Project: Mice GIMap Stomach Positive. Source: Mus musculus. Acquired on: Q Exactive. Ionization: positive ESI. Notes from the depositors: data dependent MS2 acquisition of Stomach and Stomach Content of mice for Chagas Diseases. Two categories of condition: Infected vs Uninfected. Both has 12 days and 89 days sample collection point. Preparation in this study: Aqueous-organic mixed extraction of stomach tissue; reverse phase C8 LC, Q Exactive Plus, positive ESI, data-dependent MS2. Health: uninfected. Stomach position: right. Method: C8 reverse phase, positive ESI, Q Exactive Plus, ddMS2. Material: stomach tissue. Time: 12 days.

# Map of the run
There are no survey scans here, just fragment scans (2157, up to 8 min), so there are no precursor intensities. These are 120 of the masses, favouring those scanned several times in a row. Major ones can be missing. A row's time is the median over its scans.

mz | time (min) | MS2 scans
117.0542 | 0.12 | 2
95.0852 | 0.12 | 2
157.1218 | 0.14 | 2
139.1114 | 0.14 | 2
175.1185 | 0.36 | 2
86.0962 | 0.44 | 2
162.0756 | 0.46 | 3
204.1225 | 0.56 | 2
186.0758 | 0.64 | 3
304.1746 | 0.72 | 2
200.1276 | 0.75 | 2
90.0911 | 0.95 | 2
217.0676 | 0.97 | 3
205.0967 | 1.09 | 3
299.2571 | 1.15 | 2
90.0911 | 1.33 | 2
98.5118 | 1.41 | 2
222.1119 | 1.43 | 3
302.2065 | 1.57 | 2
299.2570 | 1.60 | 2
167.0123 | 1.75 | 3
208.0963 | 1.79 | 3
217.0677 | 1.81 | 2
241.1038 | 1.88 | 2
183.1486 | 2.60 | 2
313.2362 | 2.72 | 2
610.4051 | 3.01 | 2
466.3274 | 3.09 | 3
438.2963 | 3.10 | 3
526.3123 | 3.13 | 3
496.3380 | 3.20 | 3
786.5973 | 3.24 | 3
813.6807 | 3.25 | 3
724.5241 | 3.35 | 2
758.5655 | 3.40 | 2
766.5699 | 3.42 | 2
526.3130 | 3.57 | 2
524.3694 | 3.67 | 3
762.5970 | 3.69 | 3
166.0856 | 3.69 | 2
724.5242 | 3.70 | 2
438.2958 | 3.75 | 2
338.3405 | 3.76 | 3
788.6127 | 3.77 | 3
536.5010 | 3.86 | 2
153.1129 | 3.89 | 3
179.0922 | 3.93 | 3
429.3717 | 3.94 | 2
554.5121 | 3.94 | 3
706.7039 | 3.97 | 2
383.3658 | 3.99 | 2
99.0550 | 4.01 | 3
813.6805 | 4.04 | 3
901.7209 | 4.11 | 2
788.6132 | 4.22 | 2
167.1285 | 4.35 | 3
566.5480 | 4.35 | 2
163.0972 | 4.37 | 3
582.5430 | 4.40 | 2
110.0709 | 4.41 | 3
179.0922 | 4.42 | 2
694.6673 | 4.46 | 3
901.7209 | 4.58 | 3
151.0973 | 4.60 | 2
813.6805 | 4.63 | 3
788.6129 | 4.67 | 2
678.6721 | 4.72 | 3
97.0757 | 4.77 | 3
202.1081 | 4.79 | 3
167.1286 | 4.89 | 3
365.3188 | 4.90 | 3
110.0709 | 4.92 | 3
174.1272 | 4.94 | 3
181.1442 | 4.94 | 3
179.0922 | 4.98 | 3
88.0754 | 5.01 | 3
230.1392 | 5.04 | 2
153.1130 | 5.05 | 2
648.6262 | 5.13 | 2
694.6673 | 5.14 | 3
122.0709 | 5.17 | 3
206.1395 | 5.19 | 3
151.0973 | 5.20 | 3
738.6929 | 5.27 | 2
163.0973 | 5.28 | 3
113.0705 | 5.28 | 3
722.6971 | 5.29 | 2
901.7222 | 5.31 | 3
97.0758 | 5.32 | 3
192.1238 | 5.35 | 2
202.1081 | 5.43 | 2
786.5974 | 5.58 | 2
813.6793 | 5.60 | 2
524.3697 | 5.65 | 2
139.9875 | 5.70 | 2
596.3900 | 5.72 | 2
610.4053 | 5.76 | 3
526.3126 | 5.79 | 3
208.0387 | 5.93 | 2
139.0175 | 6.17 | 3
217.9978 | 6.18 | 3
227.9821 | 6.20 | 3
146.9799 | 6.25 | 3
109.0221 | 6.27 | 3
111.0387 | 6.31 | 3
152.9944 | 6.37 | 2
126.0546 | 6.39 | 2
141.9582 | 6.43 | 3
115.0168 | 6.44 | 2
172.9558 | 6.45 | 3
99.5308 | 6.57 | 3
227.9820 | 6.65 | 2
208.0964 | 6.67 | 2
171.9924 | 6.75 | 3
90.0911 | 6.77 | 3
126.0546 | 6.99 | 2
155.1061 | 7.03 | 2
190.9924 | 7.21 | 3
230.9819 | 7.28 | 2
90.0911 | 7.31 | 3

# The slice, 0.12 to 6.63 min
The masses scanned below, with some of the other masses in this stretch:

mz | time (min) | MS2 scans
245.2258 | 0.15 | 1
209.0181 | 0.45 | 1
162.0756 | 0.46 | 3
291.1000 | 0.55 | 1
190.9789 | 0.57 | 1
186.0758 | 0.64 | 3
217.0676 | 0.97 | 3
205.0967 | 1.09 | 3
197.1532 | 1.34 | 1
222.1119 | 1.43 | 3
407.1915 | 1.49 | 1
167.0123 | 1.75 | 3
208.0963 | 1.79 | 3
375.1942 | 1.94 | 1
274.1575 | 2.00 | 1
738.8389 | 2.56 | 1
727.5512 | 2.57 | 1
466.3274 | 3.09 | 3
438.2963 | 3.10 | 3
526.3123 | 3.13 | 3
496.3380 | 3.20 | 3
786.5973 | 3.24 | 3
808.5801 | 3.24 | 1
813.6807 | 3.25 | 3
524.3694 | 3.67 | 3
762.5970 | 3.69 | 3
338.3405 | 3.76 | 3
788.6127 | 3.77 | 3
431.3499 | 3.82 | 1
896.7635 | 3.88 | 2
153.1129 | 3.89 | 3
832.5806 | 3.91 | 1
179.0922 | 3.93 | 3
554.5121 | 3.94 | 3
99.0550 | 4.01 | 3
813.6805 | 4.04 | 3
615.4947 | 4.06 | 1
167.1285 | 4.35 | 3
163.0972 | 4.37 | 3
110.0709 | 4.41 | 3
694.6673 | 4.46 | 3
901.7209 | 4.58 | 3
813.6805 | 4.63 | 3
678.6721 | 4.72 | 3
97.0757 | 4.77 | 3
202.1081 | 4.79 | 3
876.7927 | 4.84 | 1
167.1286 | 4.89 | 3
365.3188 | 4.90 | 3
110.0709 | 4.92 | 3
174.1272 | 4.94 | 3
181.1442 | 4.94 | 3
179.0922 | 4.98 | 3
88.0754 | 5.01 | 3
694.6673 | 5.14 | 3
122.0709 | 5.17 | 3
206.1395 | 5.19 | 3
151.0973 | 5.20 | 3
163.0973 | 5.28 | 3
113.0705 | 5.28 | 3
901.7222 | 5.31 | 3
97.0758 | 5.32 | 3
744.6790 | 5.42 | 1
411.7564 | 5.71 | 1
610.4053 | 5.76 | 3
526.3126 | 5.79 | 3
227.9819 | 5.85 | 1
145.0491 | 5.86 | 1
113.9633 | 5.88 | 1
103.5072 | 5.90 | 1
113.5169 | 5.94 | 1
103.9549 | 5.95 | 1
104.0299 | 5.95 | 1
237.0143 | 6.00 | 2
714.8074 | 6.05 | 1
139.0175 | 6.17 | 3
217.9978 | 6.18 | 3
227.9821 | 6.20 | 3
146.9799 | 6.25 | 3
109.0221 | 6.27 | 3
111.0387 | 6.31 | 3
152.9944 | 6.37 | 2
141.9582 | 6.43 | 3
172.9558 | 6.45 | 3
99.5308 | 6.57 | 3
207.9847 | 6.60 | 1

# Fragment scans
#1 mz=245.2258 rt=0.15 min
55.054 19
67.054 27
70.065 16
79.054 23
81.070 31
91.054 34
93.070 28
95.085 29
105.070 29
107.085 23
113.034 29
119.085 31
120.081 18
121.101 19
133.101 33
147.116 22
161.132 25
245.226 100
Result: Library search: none. No confident formula. By mass alone: 161.132 C12H17+, 147.116 C11H15+, 133.101 C10H13+, 121.101 C9H13+, 119.085 C9H11+, 107.085 C8H11+, 105.070 C8H9+, 95.085 C7H11+, 93.070 C7H9+, 91.054 C7H7+, 81.070 C6H9+, 79.054 C6H7+, 67.054 C5H7+, 55.054 C4H7+.

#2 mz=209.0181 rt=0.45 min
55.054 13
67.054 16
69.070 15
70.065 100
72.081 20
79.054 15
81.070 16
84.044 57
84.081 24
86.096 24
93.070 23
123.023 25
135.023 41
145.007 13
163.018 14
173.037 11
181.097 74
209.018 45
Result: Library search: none. No confident formula. By mass alone: 84.044 C4H6NO+.

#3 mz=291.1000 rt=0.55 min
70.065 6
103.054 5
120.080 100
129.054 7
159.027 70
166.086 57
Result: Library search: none. No confident formula. By mass alone: 129.054 C6H9O3+, 120.080 C8H10N+, 103.054 C8H7+, 70.065 C4H8N+.

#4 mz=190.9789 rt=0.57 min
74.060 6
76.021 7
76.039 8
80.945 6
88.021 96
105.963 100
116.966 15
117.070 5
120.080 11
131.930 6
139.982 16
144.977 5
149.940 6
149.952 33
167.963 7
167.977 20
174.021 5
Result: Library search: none. No confident formula.

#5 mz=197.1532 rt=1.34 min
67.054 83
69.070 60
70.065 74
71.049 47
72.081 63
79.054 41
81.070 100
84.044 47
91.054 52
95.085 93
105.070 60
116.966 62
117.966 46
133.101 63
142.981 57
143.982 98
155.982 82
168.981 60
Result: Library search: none. No confident formula. By mass alone: 95.085 C7H11+, 81.070 C6H9+, 79.054 C6H7+, 71.049 C4H7O+, 69.070 C5H9+, 67.054 C5H7+.

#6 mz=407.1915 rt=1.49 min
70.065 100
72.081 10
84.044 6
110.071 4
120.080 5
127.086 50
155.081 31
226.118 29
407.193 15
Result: Best ion formula, uncertain: C19H27N4O6+. This ion alone may not settle the call. (p = 0.69).
Annotated peaks: m/z 70.065 C4H8N+ | m/z 72.081 C4H10N+ | m/z 84.044 C4H6NO+ | m/z 110.071 C5H8N3+ | m/z 120.080 C8H10N+ | m/z 127.086 C6H11N2O+ | m/z 155.081 C7H11N2O2+ | m/z 226.118 C10H16N3O3+ (loss of C9H11NO3) | m/z 407.193 C19H27N4O6+ (precursor)

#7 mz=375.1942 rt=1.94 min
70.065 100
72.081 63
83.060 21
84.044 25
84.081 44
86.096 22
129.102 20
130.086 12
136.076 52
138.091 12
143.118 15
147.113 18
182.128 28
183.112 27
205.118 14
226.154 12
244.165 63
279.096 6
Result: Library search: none. No confident formula. By mass alone: 147.113 C6H15N2O2+, 143.118 C7H15N2O+, 138.091 C8H12NO+, 136.076 C8H10NO+, 130.086 C6H12NO2+, 129.102 C6H13N2O+, 86.096 C5H12N+, 84.081 C5H10N+, 84.044 C4H6NO+, 83.060 C4H7N2+, 72.081 C4H10N+, 70.065 C4H8N+.

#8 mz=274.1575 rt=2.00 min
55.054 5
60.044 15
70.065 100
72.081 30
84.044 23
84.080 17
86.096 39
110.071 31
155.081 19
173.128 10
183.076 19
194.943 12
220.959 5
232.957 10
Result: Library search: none. Tentative formulas, best first: C12H24N3O2S+ 0.38. By mass alone: 173.128 C8H17N2O2+, 155.081 C7H11N2O2+, 110.071 C5H8N3+, 86.096 C5H12N+, 84.080 C5H10N+, 84.044 C4H6NO+, 72.081 C4H10N+, 70.065 C4H8N+, 60.044 C2H6NO+.

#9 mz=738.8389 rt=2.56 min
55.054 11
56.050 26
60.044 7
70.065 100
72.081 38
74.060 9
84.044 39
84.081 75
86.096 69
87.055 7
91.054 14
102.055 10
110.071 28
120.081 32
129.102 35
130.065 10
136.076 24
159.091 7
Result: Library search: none. No confident formula. By mass alone: 159.091 C10H11N2+, 136.076 C8H10NO+, 130.065 C9H8N+, 129.102 C6H13N2O+, 120.081 C8H10N+, 110.071 C5H8N3+, 102.055 C4H8NO2+, 91.054 C7H7+, 87.055 C3H7N2O+, 86.096 C5H12N+, 84.081 C5H10N+, 84.044 C4H6NO+, 74.060 C3H8NO+, 72.081 C4H10N+, 70.065 C4H8N+, 60.044 C2H6NO+, 56.050 C3H6N+, 55.054 C4H7+.

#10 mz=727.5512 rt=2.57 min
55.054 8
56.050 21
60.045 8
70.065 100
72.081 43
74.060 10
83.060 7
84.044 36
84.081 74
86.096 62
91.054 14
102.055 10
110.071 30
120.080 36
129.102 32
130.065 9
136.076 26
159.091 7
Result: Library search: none. No confident formula. By mass alone: 159.091 C10H11N2+, 136.076 C8H10NO+, 130.065 C9H8N+, 129.102 C6H13N2O+, 120.080 C8H10N+, 110.071 C5H8N3+, 102.055 C4H8NO2+, 91.054 C7H7+, 86.096 C5H12N+, 84.081 C5H10N+, 84.044 C4H6NO+, 83.060 C4H7N2+, 74.060 C3H8NO+, 72.081 C4H10N+, 70.065 C4H8N+, 60.045 C2H6NO+, 56.050 C3H6N+, 55.054 C4H7+.

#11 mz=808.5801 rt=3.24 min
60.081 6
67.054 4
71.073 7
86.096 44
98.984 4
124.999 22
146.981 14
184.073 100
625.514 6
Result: Best ion formula, uncertain: C44H84NNaO8P+. (p = 0.52).
Annotated peaks: m/z 60.081 C3H10N+ | m/z 67.054 C5H7+ | m/z 86.096 C5H12N+ | m/z 146.981 C2H5NaO4P+

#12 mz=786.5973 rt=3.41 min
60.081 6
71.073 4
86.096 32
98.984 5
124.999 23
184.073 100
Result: Fragments are those of a phosphatidylcholine. Mass fits PC 36:2, C44H84NO8P, as [M+H]+.
Annotated peaks: m/z 60.081 C3H10N+ | m/z 86.096 C5H12N+ | m/z 98.984 H4O4P+ | m/z 124.999 C2H6O4P+ | m/z 184.073 C5H15NO4P+

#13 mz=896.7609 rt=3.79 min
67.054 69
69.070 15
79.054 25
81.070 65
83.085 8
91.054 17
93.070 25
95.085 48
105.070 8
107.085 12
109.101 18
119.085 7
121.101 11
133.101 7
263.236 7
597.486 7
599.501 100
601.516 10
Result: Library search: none. No confident formula. By mass alone: 133.101 C10H13+, 121.101 C9H13+, 119.085 C9H11+, 109.101 C8H13+, 107.085 C8H11+, 105.070 C8H9+, 95.085 C7H11+, 93.070 C7H9+, 91.054 C7H7+, 83.085 C6H11+, 81.070 C6H9+, 79.054 C6H7+, 69.070 C5H9+, 67.054 C5H7+.

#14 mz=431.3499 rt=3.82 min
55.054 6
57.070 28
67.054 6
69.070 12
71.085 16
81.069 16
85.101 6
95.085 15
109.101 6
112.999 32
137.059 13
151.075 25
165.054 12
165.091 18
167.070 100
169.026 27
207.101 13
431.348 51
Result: Composition C28H47O3+; not identified further. A better scan would help confirm this. (p = 0.94).
Annotated peaks: m/z 55.054 C4H7+ | m/z 57.070 C4H9+ | m/z 67.054 C5H7+ | m/z 69.070 C5H9+ | m/z 71.085 C5H11+ | m/z 81.069 C6H9+ | m/z 85.101 C6H13+ | m/z 95.085 C7H11+ | m/z 109.101 C8H13+ | m/z 137.059 C8H9O2+ | m/z 151.075 C9H11O2+ | m/z 165.054 C9H9O3+ | m/z 165.091 C10H13O2+ | m/z 167.070 C9H11O3+ | m/z 207.101 C12H15O3+ | m/z 431.348 C28H47O3+ (precursor)
Possible structures for C28H46O3 [M+H]+ (probability): 21% CC(=CCC1=C(O)C(C)=C(C)C(=O)C1=O)CCCC(C)CCCC(C)CCCC(C)C | 15% CC1=C(C)C2=C(CCC(C)(CCCC(C)CCCC(C)CCCC(C)C)O2)C(=O)C1=O | 64% none of these

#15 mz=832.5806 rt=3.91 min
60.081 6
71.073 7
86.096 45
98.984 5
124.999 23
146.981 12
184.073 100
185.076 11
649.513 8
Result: Best ion formula, uncertain: C46H84NNaO8P+. (p = 0.57). Class: Glycerophospholipids.
Annotated peaks: m/z 60.081 C3H10N+ | m/z 86.096 C5H12N+ | m/z 146.981 C2H5NaO4P+

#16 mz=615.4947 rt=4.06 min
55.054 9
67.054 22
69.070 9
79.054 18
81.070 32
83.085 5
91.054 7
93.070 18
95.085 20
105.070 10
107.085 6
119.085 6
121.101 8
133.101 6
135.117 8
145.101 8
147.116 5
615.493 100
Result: C39H67O5+; most likely C39H66O5 as [M+H]+. No structure assigned. (p = 0.89). Class: Glycerolipids.
Annotated peaks: m/z 55.054 C4H7+ | m/z 67.054 C5H7+ | m/z 69.070 C5H9+ | m/z 79.054 C6H7+ | m/z 81.070 C6H9+ | m/z 83.085 C6H11+ | m/z 91.054 C7H7+ | m/z 93.070 C7H9+ | m/z 95.085 C7H11+ | m/z 105.070 C8H9+ | m/z 107.085 C8H11+ | m/z 119.085 C9H11+ | m/z 121.101 C9H13+ | m/z 133.101 C10H13+ | m/z 135.117 C10H15+ | m/z 145.101 C11H13+ | m/z 147.116 C11H15+ | m/z 615.493 C39H67O5+ (precursor)

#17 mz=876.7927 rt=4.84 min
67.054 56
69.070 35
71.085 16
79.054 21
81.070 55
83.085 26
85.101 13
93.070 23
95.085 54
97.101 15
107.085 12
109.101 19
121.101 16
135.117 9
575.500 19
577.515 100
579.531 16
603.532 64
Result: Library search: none. No confident formula. By mass alone: 135.117 C10H15+, 121.101 C9H13+, 109.101 C8H13+, 107.085 C8H11+, 97.101 C7H13+, 95.085 C7H11+, 93.070 C7H9+, 85.101 C6H13+, 83.085 C6H11+, 81.070 C6H9+, 79.054 C6H7+, 71.085 C5H11+, 69.070 C5H9+, 67.054 C5H7+.

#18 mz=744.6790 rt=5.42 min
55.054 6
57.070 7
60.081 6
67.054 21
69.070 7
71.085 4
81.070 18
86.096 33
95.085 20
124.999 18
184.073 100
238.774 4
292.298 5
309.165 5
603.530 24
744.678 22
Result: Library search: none. No confident formula. By mass alone: 95.085 C7H11+, 86.096 C5H12N+, 81.070 C6H9+, 69.070 C5H9+, 67.054 C5H7+, 60.081 C3H10N+, 57.070 C4H9+, 55.054 C4H7+.

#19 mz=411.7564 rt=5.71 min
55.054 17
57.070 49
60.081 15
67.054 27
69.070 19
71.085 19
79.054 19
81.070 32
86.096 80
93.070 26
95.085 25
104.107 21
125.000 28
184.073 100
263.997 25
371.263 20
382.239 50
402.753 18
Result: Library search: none. No confident formula. By mass alone: 104.107 C5H14NO+, 95.085 C7H11+, 93.070 C7H9+, 86.096 C5H12N+, 81.070 C6H9+, 79.054 C6H7+, 71.085 C5H11+, 69.070 C5H9+, 67.054 C5H7+, 60.081 C3H10N+, 57.070 C4H9+, 55.054 C4H7+.

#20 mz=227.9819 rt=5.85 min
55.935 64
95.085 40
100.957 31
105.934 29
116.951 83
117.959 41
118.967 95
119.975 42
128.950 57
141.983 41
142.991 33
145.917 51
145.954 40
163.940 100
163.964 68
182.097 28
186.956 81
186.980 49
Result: Likely inorganic or metal-containing ion. (p = 0.80)

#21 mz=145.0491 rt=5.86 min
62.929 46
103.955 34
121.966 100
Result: Best ion formula, uncertain: C6H9O4+. Some main peaks are unassigned, so the spectrum may be mixed.

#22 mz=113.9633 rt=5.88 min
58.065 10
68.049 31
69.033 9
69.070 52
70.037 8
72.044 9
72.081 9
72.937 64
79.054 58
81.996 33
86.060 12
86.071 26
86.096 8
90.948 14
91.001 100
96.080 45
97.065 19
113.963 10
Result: Reads as iron adduct ion (FeC2H4NO+). A better scan would help confirm this. (p = 0.95)

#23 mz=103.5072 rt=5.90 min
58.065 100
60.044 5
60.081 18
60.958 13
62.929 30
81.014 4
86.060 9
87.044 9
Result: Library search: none. No confident formula.

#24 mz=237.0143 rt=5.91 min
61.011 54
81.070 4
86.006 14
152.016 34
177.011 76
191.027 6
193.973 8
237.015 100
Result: Tentatively 2-(4,5-dihydro-1,3-thiazol-2-yl)-1,3-benzothiazol-6-ol, Oc1ccc2nc(C3=NCCS3)sc2c1 (C10H8N2OS2, [M+H]+). (p = 0.52). Class: Benzothiazoles.
Annotated peaks: m/z 61.011 C2H5S+ (loss of C8H4N2OS) | m/z 86.006 C3H4NS+ (loss of C7H5NOS) | m/z 152.016 C7H6NOS+ (loss of C3H3NS) | m/z 177.011 C8H5N2OS+ (loss of C2H4S) | m/z 191.027 C9H7N2OS+ (loss of CH2S) | m/z 237.015 C10H9N2OS2+ (precursor)
Possible structures for C10H8N2OS2 [M+H]+ (probability): 52% 2-(4,5-dihydro-1,3-thiazol-2-yl)-1,3-benzothiazol-6-ol, Oc1ccc2nc(C3=NCCS3)sc2c1 | 4% 2-(4,5-dihydro-1,3-thiazol-2-yl)-1,2-benzothiazol-3-one, O=c1c2ccccc2sn1C1=NCCS1 | 4% 2-(4,5-dihydro-1,3-thiazol-2-yl)-1,3-benzothiazol-4-ol, Oc1cccc2sc(C3=NCCS3)nc12 | 40% none of these

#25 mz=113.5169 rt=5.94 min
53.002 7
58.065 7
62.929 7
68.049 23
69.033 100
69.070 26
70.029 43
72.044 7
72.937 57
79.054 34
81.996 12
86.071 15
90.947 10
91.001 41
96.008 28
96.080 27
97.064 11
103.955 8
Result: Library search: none. No confident formula.

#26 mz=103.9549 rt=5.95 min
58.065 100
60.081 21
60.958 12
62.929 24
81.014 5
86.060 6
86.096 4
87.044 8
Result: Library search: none. No confident formula.

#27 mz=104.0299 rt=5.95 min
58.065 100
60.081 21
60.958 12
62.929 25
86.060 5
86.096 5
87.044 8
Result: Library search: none. No confident formula.

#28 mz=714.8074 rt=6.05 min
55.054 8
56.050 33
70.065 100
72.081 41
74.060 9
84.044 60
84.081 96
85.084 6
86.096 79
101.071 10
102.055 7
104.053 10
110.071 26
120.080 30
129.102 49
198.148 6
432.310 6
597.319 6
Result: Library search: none. No confident formula. By mass alone: 129.102 C6H13N2O+, 120.080 C8H10N+, 110.071 C5H8N3+, 102.055 C4H8NO2+, 101.071 C4H9N2O+, 86.096 C5H12N+, 84.081 C5H10N+, 84.044 C4H6NO+, 74.060 C3H8NO+, 72.081 C4H10N+, 70.065 C4H8N+, 56.050 C3H6N+, 55.054 C4H7+.

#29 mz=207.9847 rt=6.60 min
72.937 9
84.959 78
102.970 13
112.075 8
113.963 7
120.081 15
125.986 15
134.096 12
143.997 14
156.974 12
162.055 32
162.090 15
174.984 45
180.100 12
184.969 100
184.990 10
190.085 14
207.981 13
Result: Likely inorganic or metal-containing ion. A better scan would help confirm this. (p = 0.78)

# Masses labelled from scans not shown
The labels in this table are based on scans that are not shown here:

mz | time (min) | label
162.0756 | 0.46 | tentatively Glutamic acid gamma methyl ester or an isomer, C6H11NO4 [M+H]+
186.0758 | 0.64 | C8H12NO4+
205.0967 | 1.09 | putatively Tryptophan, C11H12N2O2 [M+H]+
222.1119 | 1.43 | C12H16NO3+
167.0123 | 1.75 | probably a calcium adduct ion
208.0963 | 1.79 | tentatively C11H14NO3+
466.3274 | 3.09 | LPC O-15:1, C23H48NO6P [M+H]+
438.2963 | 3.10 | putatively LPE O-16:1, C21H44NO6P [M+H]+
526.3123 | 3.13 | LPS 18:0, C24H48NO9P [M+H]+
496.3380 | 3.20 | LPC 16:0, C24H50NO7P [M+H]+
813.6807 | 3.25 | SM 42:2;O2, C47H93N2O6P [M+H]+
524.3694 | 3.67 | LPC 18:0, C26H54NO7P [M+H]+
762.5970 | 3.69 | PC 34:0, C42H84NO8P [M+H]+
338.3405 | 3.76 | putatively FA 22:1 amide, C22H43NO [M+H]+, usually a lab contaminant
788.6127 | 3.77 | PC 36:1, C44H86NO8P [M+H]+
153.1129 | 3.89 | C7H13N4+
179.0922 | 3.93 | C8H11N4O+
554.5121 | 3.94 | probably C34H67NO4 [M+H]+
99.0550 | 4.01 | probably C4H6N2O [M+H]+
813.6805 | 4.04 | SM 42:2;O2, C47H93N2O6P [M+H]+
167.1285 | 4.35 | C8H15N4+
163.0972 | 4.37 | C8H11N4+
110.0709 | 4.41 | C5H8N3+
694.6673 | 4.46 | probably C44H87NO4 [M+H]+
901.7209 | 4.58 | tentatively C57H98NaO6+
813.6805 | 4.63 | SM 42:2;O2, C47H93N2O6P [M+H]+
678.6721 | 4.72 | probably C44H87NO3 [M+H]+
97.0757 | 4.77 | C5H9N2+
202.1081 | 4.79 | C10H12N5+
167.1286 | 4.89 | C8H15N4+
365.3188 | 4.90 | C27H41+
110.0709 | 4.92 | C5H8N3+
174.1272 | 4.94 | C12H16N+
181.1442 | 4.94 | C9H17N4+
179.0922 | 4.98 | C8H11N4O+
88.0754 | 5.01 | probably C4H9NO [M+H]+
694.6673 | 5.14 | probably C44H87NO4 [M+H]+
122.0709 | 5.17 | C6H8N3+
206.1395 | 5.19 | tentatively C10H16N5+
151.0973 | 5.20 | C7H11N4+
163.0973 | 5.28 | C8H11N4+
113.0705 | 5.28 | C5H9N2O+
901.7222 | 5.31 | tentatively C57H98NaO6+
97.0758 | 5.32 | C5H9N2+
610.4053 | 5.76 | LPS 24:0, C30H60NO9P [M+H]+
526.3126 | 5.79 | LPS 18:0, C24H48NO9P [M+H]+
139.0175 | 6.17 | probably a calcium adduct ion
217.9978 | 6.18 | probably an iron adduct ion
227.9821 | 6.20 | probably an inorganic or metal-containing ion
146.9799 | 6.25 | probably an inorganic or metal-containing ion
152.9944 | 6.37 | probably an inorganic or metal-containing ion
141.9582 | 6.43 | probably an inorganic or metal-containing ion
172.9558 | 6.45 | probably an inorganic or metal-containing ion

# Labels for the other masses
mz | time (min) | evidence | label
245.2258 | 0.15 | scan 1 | unknown
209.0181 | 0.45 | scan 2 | unknown
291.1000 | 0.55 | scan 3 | unknown
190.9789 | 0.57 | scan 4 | unknown
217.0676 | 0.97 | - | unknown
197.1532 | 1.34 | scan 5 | unknown
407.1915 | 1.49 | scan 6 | tentatively C19H27N4O6+
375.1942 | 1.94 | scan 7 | unknown
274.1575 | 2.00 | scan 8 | unknown
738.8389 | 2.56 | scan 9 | unknown
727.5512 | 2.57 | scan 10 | unknown
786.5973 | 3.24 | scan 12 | PC 36:2, C44H84NO8P [M+H]+
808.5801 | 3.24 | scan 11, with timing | probably [M+Na]+ of the molecule that gives 786.5973 (PC 36:2)
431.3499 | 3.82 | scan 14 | probably C28H47O3+
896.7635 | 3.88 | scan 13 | unknown
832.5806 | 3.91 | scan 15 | tentatively C46H84NNaO8P+
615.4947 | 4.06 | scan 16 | probably C39H66O5 [M+H]+
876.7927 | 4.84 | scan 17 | unknown
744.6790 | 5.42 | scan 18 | unknown
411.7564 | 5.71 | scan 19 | unknown
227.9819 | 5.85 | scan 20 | probably an inorganic or metal-containing ion
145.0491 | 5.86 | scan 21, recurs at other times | tentatively C6H9O4+ (the spectrum may be mixed) (perhaps background, or a peak's tail)
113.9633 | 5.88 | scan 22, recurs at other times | probably an iron adduct ion (perhaps background, or a peak's tail)
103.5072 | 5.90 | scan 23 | unknown
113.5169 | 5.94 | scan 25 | unknown
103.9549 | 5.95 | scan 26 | unknown
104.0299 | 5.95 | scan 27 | unknown
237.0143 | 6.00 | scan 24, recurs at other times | tentatively 2-(4,5-dihydro-1,3-thiazol-2-yl)-1,3-benzothiazol-6-ol, C10H8N2OS2 [M+H]+ (perhaps background, or a peak's tail)
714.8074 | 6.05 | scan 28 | unknown
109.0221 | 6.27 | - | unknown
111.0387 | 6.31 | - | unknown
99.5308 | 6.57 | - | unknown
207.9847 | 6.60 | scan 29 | probably an inorganic or metal-containing ion

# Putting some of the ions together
- At 3.24 min, 2 masses probably come from one molecule, PC 36:2 (C44H84NO8P): 786.5973 [M+H]+ and 808.5801 [M+Na]+.